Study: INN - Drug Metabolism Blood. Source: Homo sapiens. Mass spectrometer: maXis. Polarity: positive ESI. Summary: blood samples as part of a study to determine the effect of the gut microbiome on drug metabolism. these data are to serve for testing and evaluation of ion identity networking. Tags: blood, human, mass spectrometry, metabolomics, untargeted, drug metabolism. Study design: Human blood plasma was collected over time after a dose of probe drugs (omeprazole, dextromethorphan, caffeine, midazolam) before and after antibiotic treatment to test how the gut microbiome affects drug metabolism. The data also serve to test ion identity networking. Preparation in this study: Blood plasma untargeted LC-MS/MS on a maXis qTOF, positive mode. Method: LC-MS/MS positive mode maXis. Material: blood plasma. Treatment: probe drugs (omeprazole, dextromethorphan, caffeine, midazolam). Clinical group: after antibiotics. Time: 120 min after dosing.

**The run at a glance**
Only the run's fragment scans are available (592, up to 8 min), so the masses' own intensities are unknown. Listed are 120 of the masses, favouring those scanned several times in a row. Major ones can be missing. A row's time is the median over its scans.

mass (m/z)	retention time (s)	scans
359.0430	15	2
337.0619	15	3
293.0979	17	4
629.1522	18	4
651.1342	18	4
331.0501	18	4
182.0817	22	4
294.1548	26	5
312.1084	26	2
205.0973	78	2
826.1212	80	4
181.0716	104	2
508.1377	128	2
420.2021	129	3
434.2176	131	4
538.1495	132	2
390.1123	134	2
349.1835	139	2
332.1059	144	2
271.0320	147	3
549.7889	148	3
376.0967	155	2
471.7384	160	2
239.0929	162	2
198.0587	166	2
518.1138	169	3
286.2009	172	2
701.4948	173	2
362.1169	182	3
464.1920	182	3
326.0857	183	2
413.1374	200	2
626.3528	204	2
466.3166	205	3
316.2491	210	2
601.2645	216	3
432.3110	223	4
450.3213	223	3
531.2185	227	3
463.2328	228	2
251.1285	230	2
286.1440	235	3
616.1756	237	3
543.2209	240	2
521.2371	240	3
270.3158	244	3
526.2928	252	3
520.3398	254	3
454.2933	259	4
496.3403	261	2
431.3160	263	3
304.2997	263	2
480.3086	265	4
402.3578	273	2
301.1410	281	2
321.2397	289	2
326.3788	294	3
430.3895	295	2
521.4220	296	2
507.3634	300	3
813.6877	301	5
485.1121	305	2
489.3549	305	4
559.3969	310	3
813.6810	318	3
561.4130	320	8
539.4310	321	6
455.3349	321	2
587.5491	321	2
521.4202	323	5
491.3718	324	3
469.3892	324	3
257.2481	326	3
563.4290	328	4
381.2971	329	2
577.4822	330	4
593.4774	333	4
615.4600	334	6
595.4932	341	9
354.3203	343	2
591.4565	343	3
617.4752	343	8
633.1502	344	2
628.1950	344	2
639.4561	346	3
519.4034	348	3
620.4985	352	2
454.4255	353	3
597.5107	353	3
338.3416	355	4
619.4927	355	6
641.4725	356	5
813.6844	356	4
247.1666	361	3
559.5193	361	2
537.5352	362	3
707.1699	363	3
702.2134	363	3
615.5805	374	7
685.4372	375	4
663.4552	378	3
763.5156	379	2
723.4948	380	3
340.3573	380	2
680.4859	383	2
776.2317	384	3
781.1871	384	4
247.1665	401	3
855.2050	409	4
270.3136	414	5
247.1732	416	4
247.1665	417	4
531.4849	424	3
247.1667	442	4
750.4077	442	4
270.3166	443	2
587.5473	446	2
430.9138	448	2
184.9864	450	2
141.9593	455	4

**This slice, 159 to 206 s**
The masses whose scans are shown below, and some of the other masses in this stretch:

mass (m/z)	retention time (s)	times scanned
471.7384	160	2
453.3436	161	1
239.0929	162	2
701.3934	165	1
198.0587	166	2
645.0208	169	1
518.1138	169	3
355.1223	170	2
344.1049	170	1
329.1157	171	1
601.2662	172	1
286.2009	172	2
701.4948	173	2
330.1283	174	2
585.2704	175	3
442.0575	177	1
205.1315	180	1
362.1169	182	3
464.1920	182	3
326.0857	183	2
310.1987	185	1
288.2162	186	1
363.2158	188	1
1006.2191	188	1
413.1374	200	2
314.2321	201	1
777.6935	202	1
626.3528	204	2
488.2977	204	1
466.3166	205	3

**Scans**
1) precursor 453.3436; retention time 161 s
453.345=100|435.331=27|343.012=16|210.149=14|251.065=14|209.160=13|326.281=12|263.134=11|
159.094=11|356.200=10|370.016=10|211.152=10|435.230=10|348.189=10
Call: The ion is C24H45N4O4+. This scan alone may not settle the call.

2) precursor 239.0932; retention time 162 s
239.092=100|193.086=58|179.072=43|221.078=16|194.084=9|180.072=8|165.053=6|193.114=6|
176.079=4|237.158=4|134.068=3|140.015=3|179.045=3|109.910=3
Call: Likely formula C12H14O5 ([M+H]+, ion C12H15O5+). This scan alone may not settle the call.
Assigned peaks: m/z 165.053 C9H9O3+; m/z 179.072 C10H11O3+; m/z 193.086 C11H13O3+; m/z 221.078 C12H13O4+; m/z 239.092 C12H15O5+ precursor
Candidates for C12H14O5 [M+H]+, with the chance of each: 3-carboxy-4-methyl-5-propylene-2-furanpropanoic acid, CC=Cc1oc(CCC(=O)O)c(C(=O)O)c1C, p=32%; 3,4-dimethyl-5-carboxyethyl-2-furanacrylic acid, Cc1c(C=CC(=O)O)oc(CCC(=O)O)c1C, p=13%; CC1=CC(=O)C(CC(=O)O)(CC(=O)O)C(C)=C1, p=3%; CC1=CC=C(C)C(CC(=O)O)(CC(=O)O)C1=O, p=3%; none of these, p=49%

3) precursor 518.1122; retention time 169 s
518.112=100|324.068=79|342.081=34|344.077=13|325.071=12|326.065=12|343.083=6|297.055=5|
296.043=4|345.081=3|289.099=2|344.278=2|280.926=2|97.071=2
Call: [M+H]+ of C24H21ClFN3O7; a weak lead is 1-hydroxymidazolam beta-glucuronide, O=C(O)C1OC(OCc2ncc3n2-c2ccc(Cl)cc2C(c2ccccc2F)=NC3)C(O)C(O)C1O or something close to it.
Assigned peaks: m/z 342.081 C18H14ClFN3O+; m/z 518.112 C24H22ClFN3O7+ precursor

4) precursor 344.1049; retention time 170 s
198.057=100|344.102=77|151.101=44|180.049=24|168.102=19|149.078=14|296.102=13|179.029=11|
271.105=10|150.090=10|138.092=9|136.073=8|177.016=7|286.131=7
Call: Tentative formulas, best first: C17H18N3O3S+, score 0.19. Losses from the precursor: CH4S to 296.102.

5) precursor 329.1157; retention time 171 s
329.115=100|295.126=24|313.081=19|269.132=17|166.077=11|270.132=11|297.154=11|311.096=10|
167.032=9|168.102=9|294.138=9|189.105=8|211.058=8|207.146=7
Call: Losses from the precursor: H2S to 295.126.

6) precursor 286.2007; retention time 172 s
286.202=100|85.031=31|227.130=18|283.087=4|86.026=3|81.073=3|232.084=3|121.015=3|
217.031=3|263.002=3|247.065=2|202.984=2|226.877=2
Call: The ion is C15H28NO4+. This scan alone may not settle the call.

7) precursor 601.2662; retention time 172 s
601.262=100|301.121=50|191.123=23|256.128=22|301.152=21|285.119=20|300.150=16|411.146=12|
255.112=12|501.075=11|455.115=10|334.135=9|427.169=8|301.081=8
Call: Likely formula C33H36N4O7 ([M+H]+, ion C33H37N4O7+). This scan alone may not settle the call.
Assigned peaks: m/z 256.128 C11H18N3O4+; m/z 285.119 C11H17N4O5+; m/z 300.150 C20H18N3+; m/z 334.135 C23H16N3+; m/z 455.115 C27H19O7+; m/z 601.262 C33H37N4O7+ precursor

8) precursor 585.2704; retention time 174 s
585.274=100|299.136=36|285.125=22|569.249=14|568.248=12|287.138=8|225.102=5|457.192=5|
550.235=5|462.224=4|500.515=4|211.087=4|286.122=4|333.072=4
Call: Tentative composition C33H37N4O6+. Likely class: Tetrapyrroles and derivatives.
Assigned peaks: m/z 211.087 C13H11N2O+; m/z 225.102 C14H13N2O+; m/z 286.122 C20H16NO+; m/z 462.224 C28H32NO5+; m/z 550.235 C33H32N3O5+; m/z 568.248 C33H34N3O6+; m/z 585.274 C33H37N4O6+ precursor
Candidates for C33H36N4O6 [M+H]+, with the chance of each: C=CC1=C(C)C(=O)NC1=Cc1[nH]c(Cc2[nH]c(C=C3NC(=O)C(C)=C3C=C)c(C)c2CCC(=O)O)c(CCC(=O)O)c1C, p=11%; C=Cc1c(Cc2[nH]c(C=C3NC(=O)C(C)=C3CCC(=O)O)c(C)c2C=C)[nH]c(C=C2NC(=O)C(C)=C2CCC(=O)O)c1C, p=6%; C=Cc1c(Cc2[nH]c(C=C3NC(=O)C(CCC(=O)O)=C3C)c(C)c2C=C)[nH]c(C=C2NC(=O)C(CCC(=O)O)=C2C)c1C, p=4%; none of these, p=79%

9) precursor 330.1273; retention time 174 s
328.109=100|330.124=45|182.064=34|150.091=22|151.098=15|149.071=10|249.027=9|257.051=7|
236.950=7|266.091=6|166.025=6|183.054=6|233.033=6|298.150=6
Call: [M+H]+ of C17H19N3O2S, probably Ufiprazole, COc1ccc2nc(SCc3ncc(C)c(OC)c3C)[nH]c2c1.

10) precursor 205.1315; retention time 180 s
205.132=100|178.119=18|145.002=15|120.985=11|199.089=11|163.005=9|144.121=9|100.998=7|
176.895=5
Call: The ion is C10H18N2NaO+. This scan alone may not settle the call.

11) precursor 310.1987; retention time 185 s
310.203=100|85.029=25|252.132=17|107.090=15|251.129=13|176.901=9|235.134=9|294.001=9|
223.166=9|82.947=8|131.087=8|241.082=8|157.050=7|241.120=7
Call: The ion is C17H28NO4+. This scan alone may not settle the call.

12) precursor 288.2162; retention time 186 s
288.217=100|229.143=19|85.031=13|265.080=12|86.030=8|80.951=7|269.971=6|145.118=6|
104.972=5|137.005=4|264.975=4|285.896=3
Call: The ion is C15H30NO4+.

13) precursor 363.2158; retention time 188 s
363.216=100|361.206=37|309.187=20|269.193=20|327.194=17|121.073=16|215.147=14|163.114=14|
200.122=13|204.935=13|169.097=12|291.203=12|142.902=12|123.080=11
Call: The ion is C21H31O5+. This scan alone may not settle the call.

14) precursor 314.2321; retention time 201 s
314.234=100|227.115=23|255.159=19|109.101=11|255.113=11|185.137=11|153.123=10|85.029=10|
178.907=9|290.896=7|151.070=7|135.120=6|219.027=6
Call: The ion is C17H32NO4+. This scan alone may not settle the call.

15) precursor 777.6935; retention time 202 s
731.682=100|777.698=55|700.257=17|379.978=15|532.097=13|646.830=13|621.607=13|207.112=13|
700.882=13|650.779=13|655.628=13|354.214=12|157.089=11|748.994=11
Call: The ion is C47H94NaO6+. This scan alone may not settle the call.

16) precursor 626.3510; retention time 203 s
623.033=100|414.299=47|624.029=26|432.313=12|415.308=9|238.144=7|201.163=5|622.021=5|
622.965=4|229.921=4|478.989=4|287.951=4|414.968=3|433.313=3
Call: Likely formula C32H51NO11 ([M+H]+, ion C32H52NO11+). Much of the strong signal is not assigned to this ion.

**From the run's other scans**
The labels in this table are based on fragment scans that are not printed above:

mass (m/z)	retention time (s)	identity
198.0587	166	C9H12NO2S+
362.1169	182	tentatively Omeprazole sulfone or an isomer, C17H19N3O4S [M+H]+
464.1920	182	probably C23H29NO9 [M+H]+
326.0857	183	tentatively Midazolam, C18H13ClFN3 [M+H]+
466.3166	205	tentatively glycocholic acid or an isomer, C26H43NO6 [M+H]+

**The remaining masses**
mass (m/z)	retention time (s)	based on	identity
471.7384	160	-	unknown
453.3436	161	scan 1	probably C24H45N4O4+
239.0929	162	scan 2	probably C12H14O5 [M+H]+
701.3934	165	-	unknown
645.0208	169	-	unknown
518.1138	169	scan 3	tentatively 1-hydroxymidazolam beta-glucuronide or an isomer, C24H21ClFN3O7 [M+H]+
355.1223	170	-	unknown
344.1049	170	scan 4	unknown
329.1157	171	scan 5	unknown
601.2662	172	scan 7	probably C33H36N4O7 [M+H]+
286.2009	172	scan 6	probably C15H28NO4+
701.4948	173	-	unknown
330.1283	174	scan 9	likely Ufiprazole, C17H19N3O2S [M+H]+
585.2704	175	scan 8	tentatively C33H37N4O6+
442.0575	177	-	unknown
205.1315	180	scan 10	probably C10H18N2NaO+
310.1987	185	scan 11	probably C17H28NO4+
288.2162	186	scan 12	probably C15H30NO4+
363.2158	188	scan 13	probably C21H31O5+
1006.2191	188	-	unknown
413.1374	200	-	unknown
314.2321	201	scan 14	probably C17H32NO4+
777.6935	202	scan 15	probably C47H94NaO6+
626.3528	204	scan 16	probably C32H51NO11 [M+H]+ (the spectrum may be mixed)
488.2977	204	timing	probably [M+Na]+ of the molecule that gives 466.3166 (tentatively glycocholic acid or an isomer)

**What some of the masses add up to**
- At 205 s, 2 masses probably come from one molecule, tentatively glycocholic acid or an isomer (C26H43NO6): 466.3166 [M+H]+ and 488.2977 [M+Na]+.